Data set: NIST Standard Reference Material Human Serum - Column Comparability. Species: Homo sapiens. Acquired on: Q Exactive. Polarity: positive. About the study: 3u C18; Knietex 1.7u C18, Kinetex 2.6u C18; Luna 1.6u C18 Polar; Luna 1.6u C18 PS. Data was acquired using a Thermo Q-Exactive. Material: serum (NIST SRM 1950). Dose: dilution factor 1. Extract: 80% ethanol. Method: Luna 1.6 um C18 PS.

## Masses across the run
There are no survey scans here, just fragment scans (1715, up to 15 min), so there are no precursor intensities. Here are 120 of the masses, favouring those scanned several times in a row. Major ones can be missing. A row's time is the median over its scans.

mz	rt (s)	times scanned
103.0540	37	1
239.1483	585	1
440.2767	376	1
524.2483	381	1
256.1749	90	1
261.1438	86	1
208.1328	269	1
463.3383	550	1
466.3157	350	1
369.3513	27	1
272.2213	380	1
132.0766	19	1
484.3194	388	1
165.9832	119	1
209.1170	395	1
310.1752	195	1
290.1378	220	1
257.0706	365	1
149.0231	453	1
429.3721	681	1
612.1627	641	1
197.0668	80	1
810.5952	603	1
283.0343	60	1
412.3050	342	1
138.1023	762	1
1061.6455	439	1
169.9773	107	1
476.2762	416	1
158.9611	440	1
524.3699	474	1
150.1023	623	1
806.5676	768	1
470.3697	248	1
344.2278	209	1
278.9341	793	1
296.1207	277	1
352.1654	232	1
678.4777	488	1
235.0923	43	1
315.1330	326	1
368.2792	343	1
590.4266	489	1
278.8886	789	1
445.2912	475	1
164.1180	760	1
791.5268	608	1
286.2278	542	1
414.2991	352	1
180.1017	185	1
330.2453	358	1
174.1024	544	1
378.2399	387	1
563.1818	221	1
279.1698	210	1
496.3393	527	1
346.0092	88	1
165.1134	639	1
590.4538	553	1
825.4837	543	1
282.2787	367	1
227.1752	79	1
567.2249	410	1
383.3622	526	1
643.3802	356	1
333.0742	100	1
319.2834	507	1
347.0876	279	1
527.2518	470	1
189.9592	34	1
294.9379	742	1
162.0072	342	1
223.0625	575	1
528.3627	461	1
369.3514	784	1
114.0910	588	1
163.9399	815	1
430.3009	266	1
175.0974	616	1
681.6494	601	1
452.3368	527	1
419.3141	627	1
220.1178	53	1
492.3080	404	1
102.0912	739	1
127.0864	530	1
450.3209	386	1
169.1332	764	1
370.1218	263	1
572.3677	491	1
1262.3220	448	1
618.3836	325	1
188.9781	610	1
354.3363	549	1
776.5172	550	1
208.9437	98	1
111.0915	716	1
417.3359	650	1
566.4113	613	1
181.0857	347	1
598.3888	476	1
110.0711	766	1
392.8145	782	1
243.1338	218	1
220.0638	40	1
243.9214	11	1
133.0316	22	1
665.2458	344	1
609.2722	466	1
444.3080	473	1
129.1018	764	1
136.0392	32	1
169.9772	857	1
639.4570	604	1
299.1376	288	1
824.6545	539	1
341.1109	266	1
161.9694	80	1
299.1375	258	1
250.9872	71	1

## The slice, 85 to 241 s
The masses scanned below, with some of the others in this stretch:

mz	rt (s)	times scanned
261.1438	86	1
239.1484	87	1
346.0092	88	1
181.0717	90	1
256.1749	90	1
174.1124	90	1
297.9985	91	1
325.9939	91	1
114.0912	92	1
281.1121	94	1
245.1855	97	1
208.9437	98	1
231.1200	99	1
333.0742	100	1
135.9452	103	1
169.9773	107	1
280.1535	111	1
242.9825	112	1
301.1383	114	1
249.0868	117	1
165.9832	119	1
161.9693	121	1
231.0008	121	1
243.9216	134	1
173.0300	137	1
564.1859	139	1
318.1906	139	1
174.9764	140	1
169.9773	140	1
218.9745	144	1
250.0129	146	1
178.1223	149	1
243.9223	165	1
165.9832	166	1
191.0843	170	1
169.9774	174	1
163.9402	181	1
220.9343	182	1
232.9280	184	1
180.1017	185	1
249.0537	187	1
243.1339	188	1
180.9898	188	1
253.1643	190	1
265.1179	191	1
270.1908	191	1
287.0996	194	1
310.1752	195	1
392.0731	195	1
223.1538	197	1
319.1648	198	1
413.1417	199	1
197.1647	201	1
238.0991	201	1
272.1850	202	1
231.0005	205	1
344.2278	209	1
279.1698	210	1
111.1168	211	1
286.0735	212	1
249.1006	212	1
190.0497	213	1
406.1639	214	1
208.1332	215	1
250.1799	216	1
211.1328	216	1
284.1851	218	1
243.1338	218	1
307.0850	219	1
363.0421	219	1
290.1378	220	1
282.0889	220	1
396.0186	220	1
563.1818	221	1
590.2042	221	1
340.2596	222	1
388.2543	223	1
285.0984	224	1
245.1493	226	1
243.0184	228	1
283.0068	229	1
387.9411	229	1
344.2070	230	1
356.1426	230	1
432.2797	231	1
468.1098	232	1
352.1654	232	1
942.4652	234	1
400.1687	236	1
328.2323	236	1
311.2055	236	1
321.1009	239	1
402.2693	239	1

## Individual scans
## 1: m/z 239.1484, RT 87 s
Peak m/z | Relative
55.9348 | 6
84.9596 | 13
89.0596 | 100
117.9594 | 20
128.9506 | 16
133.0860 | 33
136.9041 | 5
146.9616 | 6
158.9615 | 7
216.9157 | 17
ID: Composition C10H23O6+; not identified further. Class: Organooxygen compounds. Possibly formed in the source.
Fragment ions:
89.0596: C4H9O2+
133.0860: C6H13O3+

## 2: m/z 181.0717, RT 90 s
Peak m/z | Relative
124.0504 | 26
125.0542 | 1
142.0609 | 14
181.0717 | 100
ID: C7H9N4O2+; most likely C7H8N4O2 as [M+H]+. No structure assigned.
Possible structures for C7H8N4O2 [M+H]+ (probability):
0.44 Theophylline, Cn1c(=O)c2[nH]cnc2n(C)c1=O
0.13 Paraxanthine, Cn1c(O)nc2ncn(C)c2c1=O
0.08 Cn1c2ncnc-2c(O)n(C)c1=O
0.35 none of these
Fragment ions:
124.0504: C5H6N3O+
142.0609: C5H8N3O2+
181.0717: C7H9N4O2+ (precursor)

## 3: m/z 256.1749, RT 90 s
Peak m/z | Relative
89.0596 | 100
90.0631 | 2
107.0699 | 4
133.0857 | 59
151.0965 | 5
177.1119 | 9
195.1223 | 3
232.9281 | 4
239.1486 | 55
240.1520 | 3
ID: [M+NH4]+ of C10H22O6; probably pentaethylene glycol, OCCOCCOCCOCCOCCO or a near isomer.
Possible structures for C10H22O6 [M+NH4]+ (probability):
0.46 pentaethylene glycol, OCCOCCOCCOCCOCCO
0.54 none of these
Fragment ions:
89.0596: C4H9O2+
133.0857: C6H13O3+
151.0965: C6H15O4+
177.1119: C8H17O4+
239.1486: C10H23O6+

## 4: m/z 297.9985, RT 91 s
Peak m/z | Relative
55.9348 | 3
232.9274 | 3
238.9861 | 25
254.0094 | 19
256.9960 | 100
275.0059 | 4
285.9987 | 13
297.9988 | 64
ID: Neutral losses: CO2 to 254.0094. Candidate ion formulas, none certain: C6H10N3O7P2+, score 0.58; C9H9NNaO7S+, score 0.42. If right, neutral C6H9N3O7P2, [M+H]+.

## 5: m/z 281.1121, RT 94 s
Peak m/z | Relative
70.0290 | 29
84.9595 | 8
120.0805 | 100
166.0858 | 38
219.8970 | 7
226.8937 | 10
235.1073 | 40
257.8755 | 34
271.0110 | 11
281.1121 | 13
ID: C13H17N2O5+; most likely C13H16N2O5 as [M+H]+. No structure assigned.
Possible structures for C13H16N2O5 [M+H]+ (probability):
0.58 beta-aspartyl-phenylalanine, NC(CC(=O)NC(Cc1ccccc1)C(=O)O)C(=O)O
0.05 Asp-Phe, NC(CC(=O)O)C(=O)NC(Cc1ccccc1)C(=O)O
0.37 none of these
Fragment ions:
70.0290: C3H4NO+
120.0805: C8H10N+
166.0858: C9H12NO2+
235.1073: C12H15N2O3+
281.1121: C13H17N2O5+ (precursor)

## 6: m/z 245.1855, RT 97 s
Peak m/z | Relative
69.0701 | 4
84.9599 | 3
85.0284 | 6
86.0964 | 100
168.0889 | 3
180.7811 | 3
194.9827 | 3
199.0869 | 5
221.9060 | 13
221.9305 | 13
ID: Ion formula probably C12H25N2O3+. Another ion of the same compound would help confirm this.
Fragment ions:
69.0701: C5H9+
85.0284: C4H5O2+
86.0964: C5H12N+

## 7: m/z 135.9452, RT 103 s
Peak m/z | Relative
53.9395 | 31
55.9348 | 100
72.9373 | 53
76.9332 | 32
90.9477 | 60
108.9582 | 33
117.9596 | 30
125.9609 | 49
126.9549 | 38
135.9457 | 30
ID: Reads as inorganic or metal-containing ion.

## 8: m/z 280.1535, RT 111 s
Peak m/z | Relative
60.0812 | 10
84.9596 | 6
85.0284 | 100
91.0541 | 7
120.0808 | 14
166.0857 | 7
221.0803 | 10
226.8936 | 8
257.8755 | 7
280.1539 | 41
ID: Composition C15H22NO4+; not identified further. Class: Fatty Acyls.
Fragment ions:
60.0812: C3H10N+
85.0284: C4H5O2+
91.0541: C7H7+
120.0808: C8H10N+
166.0857: C9H12NO2+
221.0803: C12H13O4+
280.1539: C15H22NO4+ (precursor)

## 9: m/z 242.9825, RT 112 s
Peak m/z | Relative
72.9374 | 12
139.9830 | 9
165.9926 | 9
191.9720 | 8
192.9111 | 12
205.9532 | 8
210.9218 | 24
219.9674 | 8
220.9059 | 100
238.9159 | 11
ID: Reads as inorganic or metal-containing ion.

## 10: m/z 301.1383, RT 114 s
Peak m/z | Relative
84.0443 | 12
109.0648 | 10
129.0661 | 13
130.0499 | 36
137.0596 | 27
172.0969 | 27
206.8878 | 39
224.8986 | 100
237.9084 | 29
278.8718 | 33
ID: Neutral losses: C5H7NO3 to 172.0969. By mass alone: 172.0969 C8H14NO3+, 130.0499 C5H8NO3+, 129.0661 C5H9N2O2+, 109.0648 C7H9O+, 84.0443 C4H6NO+.

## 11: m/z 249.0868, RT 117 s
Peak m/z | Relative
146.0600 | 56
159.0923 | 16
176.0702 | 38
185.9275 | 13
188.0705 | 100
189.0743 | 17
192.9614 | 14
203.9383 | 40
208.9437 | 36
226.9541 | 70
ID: C12H13N2O4+; most likely C12H12N2O4 as [M+H]+. No structure assigned.
Possible structures for C12H12N2O4 [M+H]+ (probability):
0.38 2-(carboxyamino)-3-(1H-indol-3-yl)propanoic acid, O=C(O)NC(Cc1c[nH]c2ccccc12)C(=O)O
0.35 3-(2-amino-2-carboxyethyl)indole-1-carboxylic acid, NC(Cc1cn(C(=O)O)c2ccccc12)C(=O)O
0.27 none of these
Fragment ions:
146.0600: C9H8NO+
159.0923: C10H11N2+
176.0702: C10H10NO2+
188.0705: C11H10NO2+

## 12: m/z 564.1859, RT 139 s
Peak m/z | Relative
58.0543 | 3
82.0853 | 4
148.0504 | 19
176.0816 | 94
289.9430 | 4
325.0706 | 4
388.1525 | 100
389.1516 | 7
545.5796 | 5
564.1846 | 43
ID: C25H31ClN5O8+; most likely C25H30ClN5O8 as [M+H]+. No structure assigned. Class: Diazinanes.
Possible structures for C25H30ClN5O8 [M+H]+ (probability):
0.21 O=C(O)C1OC(Oc2ccc(N3CCN(CCCn4nc5ccccn5c4=O)CC3)cc2Cl)C(O)C(O)C1O (in silico)
0.79 none of these
Fragment ions:
148.0504: C7H6N3O+
176.0816: C9H10N3O+
388.1525: C19H23ClN5O2+
564.1846: C25H31ClN5O8+ (precursor)

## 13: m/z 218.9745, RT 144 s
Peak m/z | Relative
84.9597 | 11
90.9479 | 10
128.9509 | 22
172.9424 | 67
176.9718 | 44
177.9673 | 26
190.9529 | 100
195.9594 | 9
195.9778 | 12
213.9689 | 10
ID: Reads as inorganic or metal-containing ion.

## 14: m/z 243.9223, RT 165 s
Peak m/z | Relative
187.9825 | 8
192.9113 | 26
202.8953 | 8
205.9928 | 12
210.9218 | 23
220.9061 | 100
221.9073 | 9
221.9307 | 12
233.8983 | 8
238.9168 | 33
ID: Reads as inorganic or metal-containing ion.

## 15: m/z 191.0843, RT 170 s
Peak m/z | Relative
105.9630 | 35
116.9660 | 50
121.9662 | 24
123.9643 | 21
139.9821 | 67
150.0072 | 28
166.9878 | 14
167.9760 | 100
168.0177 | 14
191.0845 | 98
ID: Unknown.

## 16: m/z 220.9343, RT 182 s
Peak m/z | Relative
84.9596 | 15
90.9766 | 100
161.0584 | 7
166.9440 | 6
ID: Reads as inorganic or metal-containing ion.

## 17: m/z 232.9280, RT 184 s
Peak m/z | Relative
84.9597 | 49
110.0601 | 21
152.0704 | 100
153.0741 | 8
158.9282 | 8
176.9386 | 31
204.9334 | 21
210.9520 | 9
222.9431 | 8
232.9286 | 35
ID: Neutral losses: CO to 204.9334.

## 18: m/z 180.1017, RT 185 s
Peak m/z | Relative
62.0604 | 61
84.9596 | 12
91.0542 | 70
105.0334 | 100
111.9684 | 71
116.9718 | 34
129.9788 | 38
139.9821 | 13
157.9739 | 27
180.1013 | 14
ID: C10H14NO2+; most likely C10H13NO2 as [M+H]+. No structure assigned.
Fragment ions:
62.0604: C2H8NO+
91.0542: C7H7+
105.0334: C7H5O+
180.1013: C10H14NO2+ (precursor)

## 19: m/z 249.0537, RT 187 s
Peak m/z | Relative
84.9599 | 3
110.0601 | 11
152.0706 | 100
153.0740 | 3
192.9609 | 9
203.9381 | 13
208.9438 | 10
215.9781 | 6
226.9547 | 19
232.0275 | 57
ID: Tentatively Paracetamol sulfate, CC(=O)Nc1ccc(OS(=O)(=O)O)cc1 (C8H9NO5S, [M+NH4]+). Another ion of the same compound would help confirm this.
Fragment ions:
110.0601: C6H8NO+
152.0706: C8H10NO2+
232.0275: C8H10NO5S+

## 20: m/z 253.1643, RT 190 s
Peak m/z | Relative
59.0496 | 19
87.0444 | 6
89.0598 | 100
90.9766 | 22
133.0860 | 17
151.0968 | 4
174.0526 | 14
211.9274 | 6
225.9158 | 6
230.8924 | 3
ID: C11H25O6+; most likely C11H24O6 as [M+H]+. No structure assigned. Class: Organooxygen compounds.
Possible structures for C11H24O6 [M+H]+ (probability):
0.10 OCCCOCCOCCOCCOCCO (in silico)
0.05 2,5,8,11,14-Pentaoxahexadecan-16-ol, COCCOCCOCCOCCOCCO
0.85 none of these
Fragment ions:
59.0496: C3H7O+
87.0444: C4H7O2+
89.0598: C4H9O2+
133.0860: C6H13O3+
151.0968: C6H15O4+

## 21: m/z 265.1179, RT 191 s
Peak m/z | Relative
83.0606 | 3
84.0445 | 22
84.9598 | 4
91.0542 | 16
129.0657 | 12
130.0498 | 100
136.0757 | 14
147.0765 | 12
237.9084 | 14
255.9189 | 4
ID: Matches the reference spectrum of Phenylacetylglutamine. Formula C13H16N2O4, ion [M+H]+, structure NC(=O)CCC(NC(=O)Cc1ccccc1)C(=O)O. A positional isomer or stereoisomer could give the same spectrum. Compound class: Carboxylic acids and derivatives.
Fragment ions:
83.0606: C4H7N2+
84.0445: C4H6NO+
91.0542: C7H7+ benzyl/tropylium
129.0657: C5H9N2O2+
130.0498: C5H8NO3+ from *C(CCC(N)=O)C(=O)O
136.0757: C8H10NO+ from *NC(=O)Cc1ccccc1
147.0765: C5H11N2O3+ from *NC(CCC(N)=O)C(=O)O

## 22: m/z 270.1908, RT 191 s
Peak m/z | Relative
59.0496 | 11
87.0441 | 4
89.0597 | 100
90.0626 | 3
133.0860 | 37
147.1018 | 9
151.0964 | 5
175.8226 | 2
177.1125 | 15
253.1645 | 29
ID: Comes out with scan 20, and together they fit one molecule, C11H24O6, as [M+H]+ there and [M+NH4]+ here. So this ion is probably C11H28NO6+.
Possible structures for C11H24O6 [M+NH4]+ (probability):
0.10 CC(CO)OCCOCCOCCOCCO (in silico)
0.10 CC(O)COCCOCCOCCOCCO
0.07 2,5,8,11,14-Pentaoxahexadecan-16-ol, COCCOCCOCCOCCOCCO
0.73 none of these
Fragment ions:
59.0496: C3H7O+
87.0441: C4H7O2+
89.0597: C4H9O2+
133.0860: C6H13O3+
147.1018: C7H15O3+
151.0964: C6H15O4+
177.1125: C8H17O4+
253.1645: C11H25O6+

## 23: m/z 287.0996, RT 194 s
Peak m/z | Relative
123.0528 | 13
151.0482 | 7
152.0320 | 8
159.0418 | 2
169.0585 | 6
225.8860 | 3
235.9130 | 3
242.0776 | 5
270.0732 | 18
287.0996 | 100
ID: Comes out with scan 21, and together they fit one molecule, C13H16N2O4, as [M+H]+ there and [M+Na]+ here. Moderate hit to Phenylacetylglutamine, NC(=O)CCC(NC(=O)Cc1ccccc1)C(=O)O; C13H16N2O4 as [M+Na]+. The formula is firmer than the structure.
Fragment ions:
123.0528: C4H8N2NaO+
151.0482: C5H8N2NaO2+
152.0320: C5H7NNaO3+
169.0585: C5H10N2NaO3+
270.0732: C13H13NNaO4+
287.0996: C13H16N2NaO4+ (precursor)

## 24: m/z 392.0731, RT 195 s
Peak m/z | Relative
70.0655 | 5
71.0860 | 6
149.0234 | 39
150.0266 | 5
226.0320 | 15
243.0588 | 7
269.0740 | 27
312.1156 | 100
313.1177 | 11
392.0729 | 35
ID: C17H18N3O4S2+; most likely C17H17N3O4S2 as [M+H]+. No structure assigned.
Possible structures for C17H17N3O4S2 [M+H]+ (probability):
0.18 O=S(=O)(O)Oc1ccc2c(c1)Sc1ccccc1C(N1CCNCC1)=N2 (in silico)
0.82 none of these
Fragment ions:
70.0655: C4H8N+
71.0860: C5H11+
149.0234: C8H5O3+
243.0588: C13H11N2OS+
269.0740: C15H13N2OS+
312.1156: C17H18N3OS+
392.0729: C17H18N3O4S2+ (precursor)

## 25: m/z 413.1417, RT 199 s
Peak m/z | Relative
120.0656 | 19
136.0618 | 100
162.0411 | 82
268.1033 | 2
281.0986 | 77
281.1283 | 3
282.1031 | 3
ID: [M+H]+ of N6-Threonylcarbamoyladenosine (C15H20N6O8); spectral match. CC(O)C(NC(=O)Nc1ncnc2c1ncn2C1OC(CO)C(O)C1O)C(=O)O. Belongs to Nucleosides, nucleotides, and analogues / Purine nucleosides.
Fragment ions:
120.0656: C4H10NO3+ from *NC(C(=O)O)C(C)O
136.0618: C5H6N5+ protonated adenine
162.0411: C6H4N5O+
281.0986: C10H13N6O4+ from *n1cnc2c(NC(=O)NC(C(=O)O)C(C)O)ncnc21

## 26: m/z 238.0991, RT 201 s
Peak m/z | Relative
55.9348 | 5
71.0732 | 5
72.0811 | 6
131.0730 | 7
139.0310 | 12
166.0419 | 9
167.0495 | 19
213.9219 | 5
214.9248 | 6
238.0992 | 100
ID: Composition C13H17ClNO+; not identified further. Class: Oxazinanes.
Fragment ions:
72.0811: C4H10N+
131.0730: C9H9N+•
139.0310: C8H8Cl+
166.0419: C9H9ClN+
167.0495: C9H10ClN+•
238.0992: C13H17ClNO+ (precursor)

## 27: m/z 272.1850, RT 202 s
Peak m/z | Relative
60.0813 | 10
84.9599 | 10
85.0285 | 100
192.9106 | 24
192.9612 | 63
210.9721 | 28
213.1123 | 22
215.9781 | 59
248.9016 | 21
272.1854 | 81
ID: acylcarnitine; CAR 7:1; C14H25NO4; [M+H]+. The chain is known only by its carbons and double bonds.
Fragment ions:
60.0813: C3H10N+
85.0285: C4H5O2+
213.1123: C11H17O4+
272.1854: C14H26NO4+ (precursor)

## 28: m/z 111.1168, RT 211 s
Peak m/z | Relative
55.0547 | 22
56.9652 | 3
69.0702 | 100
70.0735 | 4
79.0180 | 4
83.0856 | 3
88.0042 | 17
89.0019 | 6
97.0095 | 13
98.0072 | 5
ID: Composition C8H15+; not identified further.
Fragment ions:
55.0547: C4H7+
69.0702: C5H9+

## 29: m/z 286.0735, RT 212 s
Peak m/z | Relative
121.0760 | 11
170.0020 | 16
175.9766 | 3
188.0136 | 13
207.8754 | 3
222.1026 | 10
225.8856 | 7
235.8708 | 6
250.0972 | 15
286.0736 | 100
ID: Ion formula probably C15H13ClN3O+. Class: Benzodiazepines.
Fragment ions:
121.0760: C7H9N2+
188.0136: C10H5ClN2+•
222.1026: C14H12N3+
250.0972: C15H12N3O+
286.0736: C15H13ClN3O+ (precursor)

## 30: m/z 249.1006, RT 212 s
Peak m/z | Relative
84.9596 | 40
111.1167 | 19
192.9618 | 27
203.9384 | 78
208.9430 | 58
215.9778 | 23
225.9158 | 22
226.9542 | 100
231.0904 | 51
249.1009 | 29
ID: Neutral losses: H2O to 231.0904. By mass alone: 111.1167 C8H15+.

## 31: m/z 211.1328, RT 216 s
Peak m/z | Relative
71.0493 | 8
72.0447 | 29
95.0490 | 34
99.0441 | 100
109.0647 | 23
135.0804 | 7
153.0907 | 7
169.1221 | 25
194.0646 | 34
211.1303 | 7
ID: Composition C12H19O3+; not identified further.
Fragment ions:
71.0493: C4H7O+
95.0490: C6H7O+
99.0441: C5H7O2+
109.0647: C7H9O+
135.0804: C9H11O+
153.0907: C9H13O2+
169.1221: C10H17O2+
211.1303: C12H19O3+ (precursor)

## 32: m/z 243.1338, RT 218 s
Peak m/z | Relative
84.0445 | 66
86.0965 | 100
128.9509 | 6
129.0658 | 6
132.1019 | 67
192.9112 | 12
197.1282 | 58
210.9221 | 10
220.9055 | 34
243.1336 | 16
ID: Composition C11H19N2O4+; not identified further. Class: Carboxylic acids and derivatives.
Fragment ions:
84.0445: C4H6NO+
86.0965: C5H12N+
129.0658: C5H9N2O2+
132.1019: C6H14NO2+
197.1282: C10H17N2O2+
243.1336: C11H19N2O4+ (precursor)

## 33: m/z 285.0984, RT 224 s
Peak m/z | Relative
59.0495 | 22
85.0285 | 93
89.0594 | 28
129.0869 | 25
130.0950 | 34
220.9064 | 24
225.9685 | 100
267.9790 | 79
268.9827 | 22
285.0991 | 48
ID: By mass alone: 89.0594 C4H9O2+, 85.0285 C4H5O2+, 59.0495 C3H7O+. Often a marker: 89.0594 (polyethylene glycol unit); isomers are possible.

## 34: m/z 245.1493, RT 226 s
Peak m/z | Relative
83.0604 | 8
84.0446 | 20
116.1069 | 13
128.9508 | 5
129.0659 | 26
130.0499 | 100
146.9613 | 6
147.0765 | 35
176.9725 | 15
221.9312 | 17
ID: [M+H]+ of C11H20N2O4; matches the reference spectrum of C(CCCC)C(=O)NC(CCC(N)=O)C(=O)O. Regioisomers cannot be ruled out by MS2.
Fragment ions:
83.0604: C4H7N2+
84.0446: C4H6NO+
116.1069: C6H14NO+ from *NC(=O)CCCCC
129.0659: C5H9N2O2+
130.0499: C5H8NO3+ from *C(CCC(N)=O)C(=O)O
147.0765: C5H11N2O3+ from *NC(CCC(N)=O)C(=O)O

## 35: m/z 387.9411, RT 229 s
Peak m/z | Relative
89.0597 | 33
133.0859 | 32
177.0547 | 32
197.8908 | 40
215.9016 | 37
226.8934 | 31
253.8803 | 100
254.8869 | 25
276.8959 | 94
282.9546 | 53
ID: Reads as inorganic or metal-containing ion.

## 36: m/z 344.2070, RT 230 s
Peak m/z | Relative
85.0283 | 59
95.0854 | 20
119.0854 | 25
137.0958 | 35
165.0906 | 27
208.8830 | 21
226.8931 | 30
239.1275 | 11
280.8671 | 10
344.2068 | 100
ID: acylcarnitine; CAR 10:2;O2; C17H29NO6; [M+H]+.
Fragment ions:
85.0283: C4H5O2+
95.0854: C7H11+
119.0854: C9H11+
137.0958: C9H13O+
165.0906: C10H13O2+
239.1275: C13H19O4+
344.2068: C17H30NO6+ (precursor)

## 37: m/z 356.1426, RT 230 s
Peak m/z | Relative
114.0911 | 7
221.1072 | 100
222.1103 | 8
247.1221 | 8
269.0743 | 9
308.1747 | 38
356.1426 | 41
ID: C19H22N3O2S+; most likely C19H21N3O2S as [M+H]+. No structure assigned.
Possible structures for C19H21N3O2S [M+H]+ (probability):
0.22 O=S1c2ccccc2N=C(N2CCN(CCO)CC2)c2ccccc21 (in silico)
0.78 none of these
Fragment ions:
114.0911: C6H12NO+
221.1072: C15H13N2+
247.1221: C17H15N2+
269.0743: C15H13N2OS+
308.1747: C19H22N3O+
356.1426: C19H22N3O2S+ (precursor)

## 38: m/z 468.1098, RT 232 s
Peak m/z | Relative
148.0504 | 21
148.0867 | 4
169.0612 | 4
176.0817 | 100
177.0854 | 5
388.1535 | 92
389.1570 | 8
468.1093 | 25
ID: C19H23ClN5O5S+; most likely C19H22ClN5O5S as [M+H]+. No structure assigned. Class: Diazinanes.
Possible structures for C19H22ClN5O5S [M+H]+ (probability):
0.14 O=c1n(CCCN2CCN(c3ccc(OS(=O)(=O)O)c(Cl)c3)CC2)nc2ccccn12 (in silico)
0.08 O=c1n(CCCN2CCN(c3ccc(Cl)c(OS(=O)(=O)O)c3)CC2)nc2ccccn12 (in silico)
0.78 none of these
Fragment ions:
148.0504: C7H6N3O+
176.0817: C9H10N3O+
388.1535: C19H23ClN5O2+
468.1093: C19H23ClN5O5S+ (precursor)

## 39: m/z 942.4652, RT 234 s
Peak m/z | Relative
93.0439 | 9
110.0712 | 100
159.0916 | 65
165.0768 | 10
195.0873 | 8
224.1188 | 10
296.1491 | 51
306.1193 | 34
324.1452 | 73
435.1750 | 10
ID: [M+H]+ of C43H63N11O13; a weak lead is CC(C)CC(NC(=O)C(CC(C)C)NC(=O)C(CO)NC(=O)C(C)NC(=O)C(CO)NC(=O)C(CCC(=O)O)NC(=O)C(Cc1c[nH]c2ccccc12)NC(=O)C(N)Cc1cnc[nH]1)C(=O)O or something close to it.
Fragment ions:
93.0439: C5H5N2+
110.0712: C5H8N3+
159.0916: C10H11N2+
165.0768: C7H9N4O+
195.0873: C8H11N4O2+
224.1188: C14H14N3+

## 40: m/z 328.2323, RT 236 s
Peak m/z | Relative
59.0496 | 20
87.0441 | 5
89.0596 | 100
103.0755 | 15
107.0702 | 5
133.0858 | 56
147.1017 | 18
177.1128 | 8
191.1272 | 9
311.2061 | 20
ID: C14H34NO7+; most likely C14H30O7 as [M+NH4]+. No structure assigned.
Possible structures for C14H30O7 [M+NH4]+ (probability):
0.10 OCCCOCCOCCOCCOCCOCCCO
0.05 OCCCOCCCOCCOCCOCCOCCO (in silico)
0.04 CC(O)COC(C)COCCOCCOCCOCCO (in silico)
0.81 none of these
Fragment ions:
59.0496: C3H7O+
87.0441: C4H7O2+
89.0596: C4H9O2+
103.0755: C5H11O2+
107.0702: C4H11O3+
133.0858: C6H13O3+
147.1017: C7H15O3+
177.1128: C8H17O4+
311.2061: C14H31O7+

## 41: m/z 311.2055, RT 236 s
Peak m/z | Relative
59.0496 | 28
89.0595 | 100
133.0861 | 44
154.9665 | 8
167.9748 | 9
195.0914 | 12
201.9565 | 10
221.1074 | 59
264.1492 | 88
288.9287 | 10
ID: Elutes with scan 40, and the two masses fit one molecule, C14H30O7, as [M+NH4]+ there and [M+H]+ here. That would make the ion C14H31O7+.

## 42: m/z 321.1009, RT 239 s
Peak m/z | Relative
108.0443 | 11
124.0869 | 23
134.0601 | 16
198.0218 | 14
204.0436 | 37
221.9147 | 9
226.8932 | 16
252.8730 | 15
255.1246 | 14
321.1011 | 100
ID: C14H16N4O3S, seen as [M+H]+; assigned to N4-Acetylsulfamethazine, CC(=O)Nc1ccc(S(=O)(=O)Nc2nc(C)cc(C)n2)cc1. Class: Benzene and substituted derivatives.
Possible structures for C14H16N4O3S [M+H]+ (probability):
0.95 N4-Acetylsulfamethazine, CC(=O)Nc1ccc(S(=O)(=O)Nc2nc(C)cc(C)n2)cc1
0.05 none of these
Fragment ions:
108.0443: C6H6NO+
124.0869: C6H10N3+ from *Nc1nc(C)cc(C)n1
134.0601: C8H8NO+ from *c1ccc(NC(C)=O)cc1
198.0218: C8H8NO3S+ from *S(=O)(=O)c1ccc(NC(C)=O)cc1
204.0436: C6H10N3O3S+
255.1246: C14H15N4O+
321.1011: C14H17N4O3S+ (precursor)

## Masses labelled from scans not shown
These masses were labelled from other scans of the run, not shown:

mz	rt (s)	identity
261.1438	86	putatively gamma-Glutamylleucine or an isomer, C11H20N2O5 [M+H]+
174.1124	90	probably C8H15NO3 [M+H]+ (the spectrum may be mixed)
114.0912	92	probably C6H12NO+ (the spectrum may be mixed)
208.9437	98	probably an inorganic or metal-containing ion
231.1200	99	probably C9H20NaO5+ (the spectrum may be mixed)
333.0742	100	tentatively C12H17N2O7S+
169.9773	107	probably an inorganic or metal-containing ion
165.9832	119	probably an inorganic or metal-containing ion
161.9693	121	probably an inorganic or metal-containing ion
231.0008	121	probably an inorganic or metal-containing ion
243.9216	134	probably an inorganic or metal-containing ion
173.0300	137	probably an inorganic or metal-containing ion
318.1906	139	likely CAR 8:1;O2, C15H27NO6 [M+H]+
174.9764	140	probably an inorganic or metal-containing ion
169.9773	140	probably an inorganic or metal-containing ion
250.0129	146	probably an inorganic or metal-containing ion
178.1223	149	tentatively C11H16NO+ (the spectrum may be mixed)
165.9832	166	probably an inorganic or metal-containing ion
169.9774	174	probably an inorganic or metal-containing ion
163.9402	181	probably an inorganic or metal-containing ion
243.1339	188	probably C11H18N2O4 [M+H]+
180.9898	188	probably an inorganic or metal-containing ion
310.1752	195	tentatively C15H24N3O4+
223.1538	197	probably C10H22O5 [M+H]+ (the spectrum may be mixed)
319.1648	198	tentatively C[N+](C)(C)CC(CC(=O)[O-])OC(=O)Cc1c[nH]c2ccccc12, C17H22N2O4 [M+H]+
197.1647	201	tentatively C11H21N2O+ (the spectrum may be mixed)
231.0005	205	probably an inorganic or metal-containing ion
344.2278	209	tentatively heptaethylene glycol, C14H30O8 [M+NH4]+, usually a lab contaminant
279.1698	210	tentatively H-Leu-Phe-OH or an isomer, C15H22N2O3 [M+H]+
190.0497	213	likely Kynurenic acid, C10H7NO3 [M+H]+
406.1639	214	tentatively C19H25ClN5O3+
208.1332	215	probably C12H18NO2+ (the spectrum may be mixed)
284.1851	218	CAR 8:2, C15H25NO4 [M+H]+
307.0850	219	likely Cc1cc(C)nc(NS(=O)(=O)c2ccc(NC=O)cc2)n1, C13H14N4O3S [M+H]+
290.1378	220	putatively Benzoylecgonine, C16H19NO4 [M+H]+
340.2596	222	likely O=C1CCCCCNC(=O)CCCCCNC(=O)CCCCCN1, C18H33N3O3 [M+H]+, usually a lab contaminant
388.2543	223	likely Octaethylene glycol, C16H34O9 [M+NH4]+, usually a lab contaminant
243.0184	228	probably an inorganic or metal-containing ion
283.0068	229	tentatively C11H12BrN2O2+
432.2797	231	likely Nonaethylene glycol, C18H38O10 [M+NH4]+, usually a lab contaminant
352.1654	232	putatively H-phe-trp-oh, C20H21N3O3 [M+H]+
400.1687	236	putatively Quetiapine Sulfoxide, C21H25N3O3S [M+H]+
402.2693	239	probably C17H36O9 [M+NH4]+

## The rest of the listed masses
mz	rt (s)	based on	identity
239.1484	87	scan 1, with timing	probably [M+H]+ of the molecule that gives 256.1749 (likely pentaethylene glycol or an isomer), usually a lab contaminant
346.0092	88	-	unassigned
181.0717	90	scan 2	probably C7H8N4O2 [M+H]+
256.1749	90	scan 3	likely pentaethylene glycol or an isomer, C10H22O6 [M+NH4]+, usually a lab contaminant
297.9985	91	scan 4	unassigned
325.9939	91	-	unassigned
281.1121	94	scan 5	probably C13H16N2O5 [M+H]+
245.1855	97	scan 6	tentatively C12H25N2O3+
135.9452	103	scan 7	probably an inorganic or metal-containing ion
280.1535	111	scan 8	C15H22NO4+
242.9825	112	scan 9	probably an inorganic or metal-containing ion
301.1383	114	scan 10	unassigned
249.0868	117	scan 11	probably C12H12N2O4 [M+H]+
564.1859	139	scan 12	probably C25H30ClN5O8 [M+H]+
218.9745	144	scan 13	probably an inorganic or metal-containing ion
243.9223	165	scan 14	probably an inorganic or metal-containing ion
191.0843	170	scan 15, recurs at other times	unassigned (perhaps background, or a peak's tail)
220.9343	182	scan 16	probably an inorganic or metal-containing ion
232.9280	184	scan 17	unassigned
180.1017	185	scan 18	probably C10H13NO2 [M+H]+
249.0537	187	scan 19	tentatively Paracetamol sulfate, C8H9NO5S [M+NH4]+
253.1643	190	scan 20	probably C11H24O6 [M+H]+
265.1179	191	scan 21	putatively Phenylacetylglutamine, C13H16N2O4 [M+H]+
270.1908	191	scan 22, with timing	probably [M+NH4]+ of the molecule that gives 253.1643 (C11H24O6)
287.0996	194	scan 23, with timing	probably [M+Na]+ of the molecule that gives 265.1179 (putatively Phenylacetylglutamine)
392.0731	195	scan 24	probably C17H17N3O4S2 [M+H]+
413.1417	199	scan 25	putatively N6-Threonylcarbamoyladenosine, C15H20N6O8 [M+H]+
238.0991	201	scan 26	C13H17ClNO+
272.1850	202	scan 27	CAR 7:1, C14H25NO4 [M+H]+
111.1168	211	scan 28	C8H15+
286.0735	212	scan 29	tentatively C15H13ClN3O+
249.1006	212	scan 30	unassigned
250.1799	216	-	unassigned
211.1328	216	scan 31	C12H19O3+
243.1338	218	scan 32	C11H19N2O4+
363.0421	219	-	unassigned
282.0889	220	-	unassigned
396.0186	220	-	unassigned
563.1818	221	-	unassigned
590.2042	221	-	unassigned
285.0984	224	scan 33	unassigned
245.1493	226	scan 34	putatively CCCCCC(=O)NC(CCC(N)=O)C(=O)O, C11H20N2O4 [M+H]+
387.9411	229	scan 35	probably an inorganic or metal-containing ion
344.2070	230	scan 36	CAR 10:2;O2, C17H29NO6 [M+H]+
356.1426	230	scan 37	probably C19H21N3O2S [M+H]+
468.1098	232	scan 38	probably C19H22ClN5O5S [M+H]+
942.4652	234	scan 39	tentatively CC(C)CC(NC(=O)C(CC(C)C)NC(=O)C(CO)NC(=O)C(C)NC(=O)C(CO)NC(=O)C(CCC(=O)O)NC(=O)C(Cc1c[nH]c2ccccc12)NC(=O)C(N)Cc1cnc[nH]1)C(=O)O or an isomer, C43H63N11O13 [M+H]+
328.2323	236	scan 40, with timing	probably [M+NH4]+ of the molecule that gives 311.2055 (C14H30O7)
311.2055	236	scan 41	probably C14H30O7 [M+H]+ (the spectrum may be mixed)
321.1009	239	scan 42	N4-Acetylsulfamethazine, C14H16N4O3S [M+H]+

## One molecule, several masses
- At 90 s, 2 masses probably come from one molecule, likely pentaethylene glycol or an isomer (C10H22O6), usually a lab contaminant: 256.1749 [M+NH4]+ and 239.1484 [M+H]+.
- At 190 s, 2 masses probably come from one molecule, C11H24O6: 253.1643 [M+H]+ and 270.1908 [M+NH4]+.
- At 191 s, 2 masses probably come from one molecule, putatively Phenylacetylglutamine (C13H16N2O4): 265.1179 [M+H]+ and 287.0996 [M+Na]+.
- At 236 s, 2 masses probably come from one molecule, C14H30O7: 311.2055 [M+H]+ and 328.2323 [M+NH4]+.